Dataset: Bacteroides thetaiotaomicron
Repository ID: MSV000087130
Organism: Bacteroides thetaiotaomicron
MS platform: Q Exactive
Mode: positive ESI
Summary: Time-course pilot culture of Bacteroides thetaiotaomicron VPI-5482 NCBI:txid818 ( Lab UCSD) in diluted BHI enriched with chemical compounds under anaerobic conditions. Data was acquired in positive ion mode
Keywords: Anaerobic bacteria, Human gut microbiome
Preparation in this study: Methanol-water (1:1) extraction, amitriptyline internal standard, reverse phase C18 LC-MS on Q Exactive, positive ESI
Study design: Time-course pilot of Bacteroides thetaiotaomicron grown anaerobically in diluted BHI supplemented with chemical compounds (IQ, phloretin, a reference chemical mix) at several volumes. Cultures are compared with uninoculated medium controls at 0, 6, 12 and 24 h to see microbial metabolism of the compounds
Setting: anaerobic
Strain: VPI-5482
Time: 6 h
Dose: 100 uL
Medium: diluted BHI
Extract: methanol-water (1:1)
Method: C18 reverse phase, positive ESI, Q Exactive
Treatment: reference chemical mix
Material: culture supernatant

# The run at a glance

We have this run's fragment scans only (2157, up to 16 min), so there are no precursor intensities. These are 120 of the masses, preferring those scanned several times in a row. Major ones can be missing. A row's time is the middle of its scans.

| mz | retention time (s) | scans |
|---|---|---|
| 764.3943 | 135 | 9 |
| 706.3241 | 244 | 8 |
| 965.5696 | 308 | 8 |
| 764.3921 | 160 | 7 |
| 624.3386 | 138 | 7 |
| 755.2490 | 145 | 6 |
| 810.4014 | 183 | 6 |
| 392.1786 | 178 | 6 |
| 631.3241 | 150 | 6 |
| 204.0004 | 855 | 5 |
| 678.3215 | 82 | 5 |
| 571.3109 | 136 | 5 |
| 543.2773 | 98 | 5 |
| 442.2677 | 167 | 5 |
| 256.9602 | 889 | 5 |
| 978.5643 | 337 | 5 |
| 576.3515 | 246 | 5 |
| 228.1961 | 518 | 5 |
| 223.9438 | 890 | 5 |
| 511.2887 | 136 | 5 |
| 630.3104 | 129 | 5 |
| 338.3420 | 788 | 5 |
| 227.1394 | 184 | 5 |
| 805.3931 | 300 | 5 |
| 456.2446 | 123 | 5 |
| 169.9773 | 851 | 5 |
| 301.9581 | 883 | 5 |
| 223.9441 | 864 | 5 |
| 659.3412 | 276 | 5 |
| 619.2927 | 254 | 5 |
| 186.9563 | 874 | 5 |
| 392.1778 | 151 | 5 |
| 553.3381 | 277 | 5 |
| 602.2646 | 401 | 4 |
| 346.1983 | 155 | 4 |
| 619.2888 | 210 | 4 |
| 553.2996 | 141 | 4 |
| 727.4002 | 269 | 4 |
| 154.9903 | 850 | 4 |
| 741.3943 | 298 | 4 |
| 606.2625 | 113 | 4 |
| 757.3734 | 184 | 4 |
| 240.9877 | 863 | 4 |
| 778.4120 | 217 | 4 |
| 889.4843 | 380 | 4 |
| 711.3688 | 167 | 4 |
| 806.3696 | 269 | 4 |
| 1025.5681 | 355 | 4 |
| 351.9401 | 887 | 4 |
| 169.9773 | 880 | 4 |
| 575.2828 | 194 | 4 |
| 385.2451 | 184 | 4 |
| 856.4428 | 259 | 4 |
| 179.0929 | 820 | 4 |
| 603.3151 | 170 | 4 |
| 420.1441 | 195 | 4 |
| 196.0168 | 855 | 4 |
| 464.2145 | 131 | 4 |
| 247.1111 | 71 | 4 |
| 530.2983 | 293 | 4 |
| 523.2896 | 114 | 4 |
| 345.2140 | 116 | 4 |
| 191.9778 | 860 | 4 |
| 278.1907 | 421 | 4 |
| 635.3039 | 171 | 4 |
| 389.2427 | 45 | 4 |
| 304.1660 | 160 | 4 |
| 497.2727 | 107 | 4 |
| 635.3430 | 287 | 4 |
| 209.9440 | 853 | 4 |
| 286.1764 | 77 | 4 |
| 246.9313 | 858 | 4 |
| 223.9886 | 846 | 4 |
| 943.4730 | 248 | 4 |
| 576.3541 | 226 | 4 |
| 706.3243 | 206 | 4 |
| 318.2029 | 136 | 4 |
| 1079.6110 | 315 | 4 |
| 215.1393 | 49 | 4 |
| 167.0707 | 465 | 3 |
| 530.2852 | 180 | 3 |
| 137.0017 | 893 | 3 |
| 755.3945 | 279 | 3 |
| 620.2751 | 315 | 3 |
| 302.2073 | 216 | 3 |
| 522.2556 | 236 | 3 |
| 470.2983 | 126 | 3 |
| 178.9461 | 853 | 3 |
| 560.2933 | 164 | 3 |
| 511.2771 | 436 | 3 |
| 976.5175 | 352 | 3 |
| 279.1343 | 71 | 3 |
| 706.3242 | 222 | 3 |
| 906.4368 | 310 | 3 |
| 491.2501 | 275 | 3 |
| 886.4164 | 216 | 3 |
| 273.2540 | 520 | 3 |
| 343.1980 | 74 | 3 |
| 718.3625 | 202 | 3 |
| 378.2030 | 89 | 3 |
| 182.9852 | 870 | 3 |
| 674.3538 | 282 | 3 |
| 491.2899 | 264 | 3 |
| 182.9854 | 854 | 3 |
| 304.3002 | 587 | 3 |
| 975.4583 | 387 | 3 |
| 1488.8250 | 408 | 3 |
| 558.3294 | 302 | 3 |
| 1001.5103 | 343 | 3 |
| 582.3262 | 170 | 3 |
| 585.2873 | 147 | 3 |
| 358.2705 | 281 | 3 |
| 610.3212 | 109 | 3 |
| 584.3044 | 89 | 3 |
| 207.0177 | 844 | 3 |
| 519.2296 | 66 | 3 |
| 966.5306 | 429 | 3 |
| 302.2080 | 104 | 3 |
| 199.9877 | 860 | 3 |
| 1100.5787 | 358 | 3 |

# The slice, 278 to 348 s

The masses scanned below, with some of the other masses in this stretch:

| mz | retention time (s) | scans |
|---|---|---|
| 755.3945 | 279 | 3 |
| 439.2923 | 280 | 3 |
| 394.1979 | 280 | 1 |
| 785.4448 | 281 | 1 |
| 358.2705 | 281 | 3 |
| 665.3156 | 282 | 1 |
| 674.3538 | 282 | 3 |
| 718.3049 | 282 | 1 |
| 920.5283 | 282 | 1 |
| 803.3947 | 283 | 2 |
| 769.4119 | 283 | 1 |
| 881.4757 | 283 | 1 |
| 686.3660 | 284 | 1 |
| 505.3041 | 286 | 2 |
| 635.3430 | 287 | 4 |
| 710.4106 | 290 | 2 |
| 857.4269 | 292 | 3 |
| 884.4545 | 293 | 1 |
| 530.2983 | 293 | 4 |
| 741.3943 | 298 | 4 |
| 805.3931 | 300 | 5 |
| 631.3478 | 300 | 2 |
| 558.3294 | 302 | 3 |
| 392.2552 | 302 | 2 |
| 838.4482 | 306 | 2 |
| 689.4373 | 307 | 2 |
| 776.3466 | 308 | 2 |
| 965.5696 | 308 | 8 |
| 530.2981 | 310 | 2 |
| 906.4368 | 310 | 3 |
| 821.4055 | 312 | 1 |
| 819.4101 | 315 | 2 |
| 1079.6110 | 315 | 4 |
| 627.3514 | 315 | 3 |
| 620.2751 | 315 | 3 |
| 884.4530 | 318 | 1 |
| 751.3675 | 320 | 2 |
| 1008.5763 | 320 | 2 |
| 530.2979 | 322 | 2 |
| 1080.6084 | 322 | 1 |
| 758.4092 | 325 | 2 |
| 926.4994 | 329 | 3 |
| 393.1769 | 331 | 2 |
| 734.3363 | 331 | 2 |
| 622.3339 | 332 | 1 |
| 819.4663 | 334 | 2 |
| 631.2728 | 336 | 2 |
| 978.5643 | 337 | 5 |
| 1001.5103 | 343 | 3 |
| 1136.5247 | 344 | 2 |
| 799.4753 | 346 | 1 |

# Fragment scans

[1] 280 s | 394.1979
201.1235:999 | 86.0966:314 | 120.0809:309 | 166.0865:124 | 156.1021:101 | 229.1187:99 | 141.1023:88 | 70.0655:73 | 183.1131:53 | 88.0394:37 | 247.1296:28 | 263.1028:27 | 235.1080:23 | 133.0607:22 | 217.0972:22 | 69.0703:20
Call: Tentatively Asp-Ile-Phe, CCC(C)C(NC(=O)C(N)CC(=O)O)C(=O)NC(Cc1ccccc1)C(=O)O or a related isomer (C19H27N3O6, [M+H]+). Likely class: Polypeptides.
Fragment ions:
  70.0655: C4H8N+
  86.0966: C5H12N+
  120.0809: C8H10N+
  141.1023: C7H13N2O+
  156.1021: C8H14NO2+
  166.0865: C9H12NO2+
  183.1131: C9H15N2O2+
  201.1235: C9H17N2O3+
  229.1187: C10H17N2O4+

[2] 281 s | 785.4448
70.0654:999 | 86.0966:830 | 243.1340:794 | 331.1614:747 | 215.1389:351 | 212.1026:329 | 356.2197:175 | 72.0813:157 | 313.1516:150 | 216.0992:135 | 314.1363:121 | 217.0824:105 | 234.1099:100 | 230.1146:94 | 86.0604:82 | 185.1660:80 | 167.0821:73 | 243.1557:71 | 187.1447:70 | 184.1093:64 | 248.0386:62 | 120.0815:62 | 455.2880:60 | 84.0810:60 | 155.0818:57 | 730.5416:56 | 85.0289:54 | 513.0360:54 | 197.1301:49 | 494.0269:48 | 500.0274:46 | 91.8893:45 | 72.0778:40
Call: By mass alone: 167.0821 C8H11N2O2+, 155.0818 C7H11N2O2+, 86.0966 C5H12N+, 86.0604 C4H8NO+, 85.0289 C4H5O2+, 84.0810 C5H10N+, 72.0813 C4H10N+, 70.0654 C4H8N+.

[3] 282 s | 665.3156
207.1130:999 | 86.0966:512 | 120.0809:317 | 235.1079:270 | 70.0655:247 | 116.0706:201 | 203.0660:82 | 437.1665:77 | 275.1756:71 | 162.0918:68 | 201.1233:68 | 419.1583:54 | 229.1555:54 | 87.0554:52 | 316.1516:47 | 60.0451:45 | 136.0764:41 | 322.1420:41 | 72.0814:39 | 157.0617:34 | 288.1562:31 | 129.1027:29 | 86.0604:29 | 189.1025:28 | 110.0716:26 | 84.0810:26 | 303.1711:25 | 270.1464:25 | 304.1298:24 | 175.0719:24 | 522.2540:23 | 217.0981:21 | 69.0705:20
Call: Likely formula C30H44N6O11 ([M+H]+, ion C30H45N6O11+).
Fragment ions:
  60.0451: C2H6NO+
  70.0655: C4H8N+
  86.0966: C5H12N+
  87.0554: C3H7N2O+
  116.0706: C5H10NO2+
  120.0809: C8H10N+
  136.0764: C8H10NO+
  162.0918: C10H12NO+
  201.1233: C9H17N2O3+
  203.0660: C7H11N2O5+
  207.1130: C11H15N2O2+
  229.1555: C11H21N2O3+
  235.1079: C12H15N2O3+
  275.1756: C16H23N2O2+
  437.1665: C19H25N4O8+

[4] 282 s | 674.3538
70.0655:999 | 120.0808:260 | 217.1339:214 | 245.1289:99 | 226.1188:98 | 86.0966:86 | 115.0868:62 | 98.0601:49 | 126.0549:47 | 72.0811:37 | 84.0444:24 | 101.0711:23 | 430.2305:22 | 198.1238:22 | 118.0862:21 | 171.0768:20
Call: Tentatively CC(C)C(NC(=O)C(CO)NC(=O)C(CCC(N)=O)NC(=O)C1CCCN1C(=O)C1CCCN1C(=O)C(N)Cc1ccccc1)C(=O)O or a related isomer (C32H47N7O9, [M+H]+). Likely class: Polypeptides.
Fragment ions:
  70.0655: C4H8N+
  86.0966: C5H12N+
  98.0601: C5H8NO+
  115.0868: C5H11N2O+
  120.0808: C8H10N+
  126.0549: C6H8NO2+
  217.1339: C13H17N2O+
  226.1188: C10H16N3O3+
  245.1289: C14H17N2O2+

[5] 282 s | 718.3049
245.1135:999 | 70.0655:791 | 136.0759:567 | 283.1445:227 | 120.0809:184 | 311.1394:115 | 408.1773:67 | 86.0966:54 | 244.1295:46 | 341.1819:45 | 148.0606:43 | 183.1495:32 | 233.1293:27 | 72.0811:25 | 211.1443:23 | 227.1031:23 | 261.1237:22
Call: By mass alone: 136.0759 C8H10NO+, 120.0809 C8H10N+, 86.0966 C5H12N+, 70.0655 C4H8N+.

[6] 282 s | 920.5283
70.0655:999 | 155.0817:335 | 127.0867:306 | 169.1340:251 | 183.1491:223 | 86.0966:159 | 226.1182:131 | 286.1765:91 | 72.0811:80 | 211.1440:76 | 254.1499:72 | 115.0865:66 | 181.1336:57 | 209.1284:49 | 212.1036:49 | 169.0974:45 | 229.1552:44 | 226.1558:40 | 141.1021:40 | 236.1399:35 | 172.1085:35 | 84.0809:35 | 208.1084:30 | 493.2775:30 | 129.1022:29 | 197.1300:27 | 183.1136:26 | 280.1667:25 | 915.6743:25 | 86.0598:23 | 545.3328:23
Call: By mass alone: 169.1340 C9H17N2O+, 155.0817 C7H11N2O2+, 127.0867 C6H11N2O+, 115.0865 C5H11N2O+, 86.0966 C5H12N+, 72.0811 C4H10N+, 70.0655 C4H8N+.

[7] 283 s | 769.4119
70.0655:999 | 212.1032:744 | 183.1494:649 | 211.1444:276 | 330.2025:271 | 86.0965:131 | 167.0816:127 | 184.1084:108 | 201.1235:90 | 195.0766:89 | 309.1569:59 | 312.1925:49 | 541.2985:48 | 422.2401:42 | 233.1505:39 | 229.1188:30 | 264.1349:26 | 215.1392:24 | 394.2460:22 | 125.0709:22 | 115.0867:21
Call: Likely formula C34H56N8O12 ([M+H]+, ion C34H57N8O12+).
Fragment ions:
  70.0655: C4H8N+
  86.0965: C5H12N+
  167.0816: C8H11N2O2+
  183.1494: C10H19N2O+
  184.1084: C8H14N3O2+
  195.0766: C9H11N2O3+
  201.1235: C9H17N2O3+
  211.1444: C11H19N2O2+
  212.1032: C9H14N3O3+
  330.2025: C15H28N3O5+

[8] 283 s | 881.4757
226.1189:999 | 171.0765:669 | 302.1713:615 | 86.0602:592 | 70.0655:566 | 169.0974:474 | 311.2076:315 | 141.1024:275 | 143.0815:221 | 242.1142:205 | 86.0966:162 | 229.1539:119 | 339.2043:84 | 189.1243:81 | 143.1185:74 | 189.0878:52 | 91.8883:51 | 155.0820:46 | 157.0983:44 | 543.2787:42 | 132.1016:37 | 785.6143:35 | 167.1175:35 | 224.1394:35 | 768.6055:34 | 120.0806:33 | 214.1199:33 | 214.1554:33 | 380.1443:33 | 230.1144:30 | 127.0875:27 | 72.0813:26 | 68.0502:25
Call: By mass alone: 171.0765 C7H11N2O3+, 169.0974 C8H13N2O2+, 143.1185 C7H15N2O+, 143.0815 C6H11N2O2+, 141.1024 C7H13N2O+, 86.0966 C5H12N+, 86.0602 C4H8NO+, 70.0655 C4H8N+.

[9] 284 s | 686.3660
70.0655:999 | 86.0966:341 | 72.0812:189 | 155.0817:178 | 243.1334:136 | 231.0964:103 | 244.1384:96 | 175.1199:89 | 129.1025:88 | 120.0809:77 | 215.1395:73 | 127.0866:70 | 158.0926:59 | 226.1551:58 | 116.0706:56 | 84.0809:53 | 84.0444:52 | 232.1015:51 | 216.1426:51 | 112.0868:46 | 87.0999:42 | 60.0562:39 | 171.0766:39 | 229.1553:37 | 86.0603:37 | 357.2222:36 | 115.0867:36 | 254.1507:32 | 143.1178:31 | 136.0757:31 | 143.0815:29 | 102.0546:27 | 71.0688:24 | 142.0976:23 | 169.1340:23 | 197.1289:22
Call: By mass alone: 158.0926 C6H12N3O2+, 155.0817 C7H11N2O2+, 129.1025 C6H13N2O+, 127.0866 C6H11N2O+, 120.0809 C8H10N+, 116.0706 C5H10NO2+, 86.0966 C5H12N+, 84.0809 C5H10N+, 84.0444 C4H6NO+, 72.0812 C4H10N+, 70.0655 C4H8N+.

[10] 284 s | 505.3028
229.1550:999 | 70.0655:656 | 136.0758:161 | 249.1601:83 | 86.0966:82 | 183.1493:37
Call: Tentatively CCC(C)C(NC(=O)C1CCCN1C(=O)C(NC(=O)C(N)Cc1ccc(O)cc1)C(C)CC)C(=O)O or a related isomer (C26H40N4O6, [M+H]+).
Fragment ions:
  70.0655: C4H8N+
  86.0966: C5H12N+
  136.0758: C8H10NO+
  229.1550: C11H21N2O3+
  249.1601: C14H21N2O2+

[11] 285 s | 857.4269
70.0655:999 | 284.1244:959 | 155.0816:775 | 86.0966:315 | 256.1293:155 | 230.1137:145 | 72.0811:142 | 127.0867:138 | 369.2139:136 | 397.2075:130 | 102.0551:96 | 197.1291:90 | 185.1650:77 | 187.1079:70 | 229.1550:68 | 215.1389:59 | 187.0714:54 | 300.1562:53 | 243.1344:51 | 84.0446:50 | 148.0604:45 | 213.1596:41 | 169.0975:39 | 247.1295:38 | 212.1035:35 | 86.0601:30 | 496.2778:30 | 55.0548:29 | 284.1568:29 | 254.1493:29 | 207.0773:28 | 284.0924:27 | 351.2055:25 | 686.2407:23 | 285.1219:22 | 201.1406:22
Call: By mass alone: 155.0816 C7H11N2O2+, 127.0867 C6H11N2O+, 102.0551 C4H8NO2+, 86.0966 C5H12N+, 84.0446 C4H6NO+, 72.0811 C4H10N+, 70.0655 C4H8N+.

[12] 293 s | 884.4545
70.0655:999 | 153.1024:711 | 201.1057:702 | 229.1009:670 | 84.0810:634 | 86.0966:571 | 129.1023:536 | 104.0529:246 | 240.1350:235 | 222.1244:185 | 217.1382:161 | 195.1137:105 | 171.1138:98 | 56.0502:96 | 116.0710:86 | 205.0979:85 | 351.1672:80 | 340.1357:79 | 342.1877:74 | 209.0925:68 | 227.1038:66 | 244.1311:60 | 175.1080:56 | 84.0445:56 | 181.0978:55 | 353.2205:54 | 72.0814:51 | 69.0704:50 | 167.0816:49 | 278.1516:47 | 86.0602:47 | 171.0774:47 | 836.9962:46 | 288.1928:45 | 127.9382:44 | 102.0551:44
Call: By mass alone: 153.1024 C8H13N2O+, 129.1023 C6H13N2O+, 116.0710 C5H10NO2+, 86.0966 C5H12N+, 84.0810 C5H10N+, 84.0445 C4H6NO+, 70.0655 C4H8N+, 69.0704 C5H9+.

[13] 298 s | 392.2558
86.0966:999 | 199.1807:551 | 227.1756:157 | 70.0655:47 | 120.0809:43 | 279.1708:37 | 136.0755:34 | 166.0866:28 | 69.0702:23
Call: Tentatively Leu-Leu-Phe, CC(C)CC(N)C(=O)NC(CC(C)C)C(=O)NC(Cc1ccccc1)C(=O)O or a related isomer (C21H33N3O4, [M+H]+).
Fragment ions:
  70.0655: C4H8N+
  86.0966: C5H12N+
  120.0809: C8H10N+
  199.1807: C11H23N2O+
  227.1756: C12H23N2O2+
Candidates for C21H33N3O4 [M+H]+, with the chance of each:
  Leu-Leu-Phe, CC(C)CC(N)C(=O)NC(CC(C)C)C(=O)NC(Cc1ccccc1)C(=O)O 21%
  Ile-Leu-Phe, CCC(C)C(N)C(=O)NC(CC(C)C)C(=O)NC(Cc1ccccc1)C(=O)O 5%
  Leu-Ile-Phe, CCC(C)C(NC(=O)C(N)CC(C)C)C(=O)NC(Cc1ccccc1)C(=O)O 5%
  Ile-Ile-Phe, CCC(C)C(N)C(=O)NC(C(=O)NC(Cc1ccccc1)C(=O)O)C(C)CC 4%
  not listed 65%

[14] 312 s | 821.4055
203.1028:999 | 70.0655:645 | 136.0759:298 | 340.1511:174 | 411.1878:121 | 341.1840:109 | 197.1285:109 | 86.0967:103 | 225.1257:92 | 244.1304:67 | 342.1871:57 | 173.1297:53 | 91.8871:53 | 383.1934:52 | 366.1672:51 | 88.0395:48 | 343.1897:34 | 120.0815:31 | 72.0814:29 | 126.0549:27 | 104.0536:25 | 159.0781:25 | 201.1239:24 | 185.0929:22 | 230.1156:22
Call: By mass alone: 136.0759 C8H10NO+, 86.0967 C5H12N+, 70.0655 C4H8N+.

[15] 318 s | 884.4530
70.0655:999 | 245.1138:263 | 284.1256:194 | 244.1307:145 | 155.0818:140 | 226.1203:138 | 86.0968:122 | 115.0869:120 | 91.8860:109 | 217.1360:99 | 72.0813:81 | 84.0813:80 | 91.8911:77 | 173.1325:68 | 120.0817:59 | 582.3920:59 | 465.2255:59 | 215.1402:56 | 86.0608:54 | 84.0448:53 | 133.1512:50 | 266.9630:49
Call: By mass alone: 173.1325 C13H17+, 155.0818 C7H11N2O2+, 115.0869 C5H11N2O+, 86.0968 C5H12N+, 84.0813 C5H10N+, 84.0448 C4H6NO+, 72.0813 C4H10N+, 70.0655 C4H8N+.

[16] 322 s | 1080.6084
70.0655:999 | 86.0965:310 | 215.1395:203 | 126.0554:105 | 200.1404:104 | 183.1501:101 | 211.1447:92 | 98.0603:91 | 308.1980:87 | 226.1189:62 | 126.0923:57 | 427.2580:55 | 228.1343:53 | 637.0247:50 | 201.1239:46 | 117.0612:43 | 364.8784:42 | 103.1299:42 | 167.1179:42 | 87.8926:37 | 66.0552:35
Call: By mass alone: 126.0554 C6H8NO2+, 98.0603 C5H8NO+, 86.0965 C5H12N+, 70.0655 C4H8N+.

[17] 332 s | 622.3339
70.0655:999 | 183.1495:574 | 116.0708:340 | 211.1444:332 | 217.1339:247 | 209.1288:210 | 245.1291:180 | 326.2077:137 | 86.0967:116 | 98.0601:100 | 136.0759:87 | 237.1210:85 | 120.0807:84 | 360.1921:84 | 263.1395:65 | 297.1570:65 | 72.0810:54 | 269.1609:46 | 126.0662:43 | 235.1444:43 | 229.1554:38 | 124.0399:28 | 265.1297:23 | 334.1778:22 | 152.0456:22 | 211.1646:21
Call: Formula candidates: C31H48N3O10+ 0.44. By mass alone: 136.0759 C8H10NO+, 120.0807 C8H10N+, 116.0708 C5H10NO2+, 98.0601 C5H8NO+, 86.0967 C5H12N+, 72.0810 C4H10N+, 70.0655 C4H8N+.

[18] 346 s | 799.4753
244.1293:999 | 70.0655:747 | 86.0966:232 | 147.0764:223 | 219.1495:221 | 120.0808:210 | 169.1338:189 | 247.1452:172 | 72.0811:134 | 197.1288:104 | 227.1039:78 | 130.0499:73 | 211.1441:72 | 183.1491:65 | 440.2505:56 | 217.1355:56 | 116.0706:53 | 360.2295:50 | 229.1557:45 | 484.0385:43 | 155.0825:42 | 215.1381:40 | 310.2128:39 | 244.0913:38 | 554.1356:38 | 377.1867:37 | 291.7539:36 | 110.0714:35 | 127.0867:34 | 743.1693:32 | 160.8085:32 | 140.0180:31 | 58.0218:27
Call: Ion formula probably C40H63N8O9+.
Fragment ions:
  70.0655: C4H8N+
  72.0811: C4H10N+
  86.0966: C5H12N+
  116.0706: C5H10NO2+
  120.0808: C8H10N+
  130.0499: C5H8NO3+
  147.0764: C5H11N2O3+
  155.0825: C7H11N2O2+
  169.1338: C9H17N2O+
  183.1491: C10H19N2O+
  197.1288: C10H17N2O2+
  211.1441: C11H19N2O2+
  219.1495: C13H19N2O+
  227.1039: C11H11N6+
  229.1557: C11H21N2O3+
  244.1293: C10H18N3O4+
  247.1452: C14H19N2O2+
  440.2505: C20H34N5O6+

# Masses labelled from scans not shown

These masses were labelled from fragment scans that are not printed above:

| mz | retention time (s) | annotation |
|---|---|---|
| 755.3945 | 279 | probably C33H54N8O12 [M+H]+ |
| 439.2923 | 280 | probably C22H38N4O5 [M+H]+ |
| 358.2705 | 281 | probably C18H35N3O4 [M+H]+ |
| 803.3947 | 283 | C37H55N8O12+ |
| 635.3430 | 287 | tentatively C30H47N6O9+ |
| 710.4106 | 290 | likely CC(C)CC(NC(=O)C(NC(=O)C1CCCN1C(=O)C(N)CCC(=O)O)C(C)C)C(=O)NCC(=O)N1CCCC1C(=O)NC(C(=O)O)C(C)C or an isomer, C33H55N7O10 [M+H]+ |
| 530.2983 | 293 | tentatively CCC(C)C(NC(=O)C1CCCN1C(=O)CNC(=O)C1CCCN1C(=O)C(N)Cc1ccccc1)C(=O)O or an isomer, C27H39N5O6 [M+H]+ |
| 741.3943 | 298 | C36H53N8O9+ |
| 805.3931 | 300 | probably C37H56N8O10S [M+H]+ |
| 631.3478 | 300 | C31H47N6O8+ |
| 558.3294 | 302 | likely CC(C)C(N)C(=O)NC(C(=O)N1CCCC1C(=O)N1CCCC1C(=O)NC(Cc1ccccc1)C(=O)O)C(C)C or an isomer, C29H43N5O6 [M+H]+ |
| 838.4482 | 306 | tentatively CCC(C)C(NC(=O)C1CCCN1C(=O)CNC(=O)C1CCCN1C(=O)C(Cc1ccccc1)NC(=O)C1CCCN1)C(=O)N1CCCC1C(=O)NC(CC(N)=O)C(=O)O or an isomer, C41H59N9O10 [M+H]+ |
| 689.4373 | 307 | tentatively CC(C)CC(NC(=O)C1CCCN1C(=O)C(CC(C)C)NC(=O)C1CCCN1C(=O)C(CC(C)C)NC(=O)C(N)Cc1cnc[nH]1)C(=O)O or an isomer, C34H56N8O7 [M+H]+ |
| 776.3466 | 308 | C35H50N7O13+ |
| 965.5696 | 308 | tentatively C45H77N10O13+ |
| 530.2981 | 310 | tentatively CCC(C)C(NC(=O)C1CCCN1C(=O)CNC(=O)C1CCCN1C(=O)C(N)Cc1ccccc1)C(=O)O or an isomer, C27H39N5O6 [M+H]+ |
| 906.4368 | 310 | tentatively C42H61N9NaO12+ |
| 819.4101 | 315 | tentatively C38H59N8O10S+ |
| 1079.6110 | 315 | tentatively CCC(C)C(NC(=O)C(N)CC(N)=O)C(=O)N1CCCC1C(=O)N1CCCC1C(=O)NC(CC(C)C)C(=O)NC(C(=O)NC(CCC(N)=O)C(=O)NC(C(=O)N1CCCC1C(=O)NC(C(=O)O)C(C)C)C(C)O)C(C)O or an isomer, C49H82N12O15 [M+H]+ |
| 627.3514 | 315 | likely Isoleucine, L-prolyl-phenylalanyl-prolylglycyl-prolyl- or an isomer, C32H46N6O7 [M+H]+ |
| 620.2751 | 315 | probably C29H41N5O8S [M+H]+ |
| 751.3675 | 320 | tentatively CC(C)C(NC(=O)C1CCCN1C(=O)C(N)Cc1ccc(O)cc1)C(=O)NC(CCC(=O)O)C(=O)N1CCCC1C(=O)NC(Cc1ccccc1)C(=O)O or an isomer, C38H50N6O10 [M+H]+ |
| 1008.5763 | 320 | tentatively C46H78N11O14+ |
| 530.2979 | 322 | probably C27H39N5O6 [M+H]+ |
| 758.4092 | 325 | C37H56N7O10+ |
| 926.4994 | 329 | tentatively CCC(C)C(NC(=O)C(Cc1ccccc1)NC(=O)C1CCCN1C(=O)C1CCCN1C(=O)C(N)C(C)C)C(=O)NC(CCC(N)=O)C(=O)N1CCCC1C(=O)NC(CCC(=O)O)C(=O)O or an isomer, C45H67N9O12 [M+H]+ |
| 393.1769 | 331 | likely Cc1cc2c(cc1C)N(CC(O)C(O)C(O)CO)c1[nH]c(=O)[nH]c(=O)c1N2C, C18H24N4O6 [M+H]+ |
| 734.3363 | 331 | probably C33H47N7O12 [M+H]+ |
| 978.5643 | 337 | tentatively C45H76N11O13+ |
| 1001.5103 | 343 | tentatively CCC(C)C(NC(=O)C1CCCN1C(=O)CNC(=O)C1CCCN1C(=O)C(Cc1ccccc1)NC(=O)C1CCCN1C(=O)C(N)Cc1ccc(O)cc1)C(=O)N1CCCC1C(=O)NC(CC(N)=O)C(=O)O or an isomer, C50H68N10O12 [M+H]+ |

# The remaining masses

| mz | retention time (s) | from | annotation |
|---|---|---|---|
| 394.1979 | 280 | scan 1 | tentatively Asp-Ile-Phe or an isomer, C19H27N3O6 [M+H]+ |
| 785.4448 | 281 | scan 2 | unknown |
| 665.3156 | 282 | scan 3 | probably C30H44N6O11 [M+H]+ |
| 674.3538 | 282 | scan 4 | tentatively CC(C)C(NC(=O)C(CO)NC(=O)C(CCC(N)=O)NC(=O)C1CCCN1C(=O)C1CCCN1C(=O)C(N)Cc1ccccc1)C(=O)O or an isomer, C32H47N7O9 [M+H]+ |
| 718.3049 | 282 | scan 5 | unknown |
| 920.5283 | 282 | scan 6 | unknown |
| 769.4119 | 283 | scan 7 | probably C34H56N8O12 [M+H]+ |
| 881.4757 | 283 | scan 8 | unknown |
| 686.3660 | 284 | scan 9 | unknown |
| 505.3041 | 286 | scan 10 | tentatively CCC(C)C(NC(=O)C1CCCN1C(=O)C(NC(=O)C(N)Cc1ccc(O)cc1)C(C)CC)C(=O)O or an isomer, C26H40N4O6 [M+H]+ |
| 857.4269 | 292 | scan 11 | unknown |
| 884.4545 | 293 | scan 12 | unknown |
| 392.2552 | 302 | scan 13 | tentatively Leu-Leu-Phe or an isomer, C21H33N3O4 [M+H]+ |
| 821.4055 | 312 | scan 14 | unknown |
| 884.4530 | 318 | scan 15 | unknown |
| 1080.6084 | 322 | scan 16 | unknown |
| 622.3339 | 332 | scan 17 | unknown |
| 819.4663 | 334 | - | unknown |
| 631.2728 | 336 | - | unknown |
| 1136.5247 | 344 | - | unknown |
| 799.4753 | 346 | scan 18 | tentatively C40H63N8O9+ |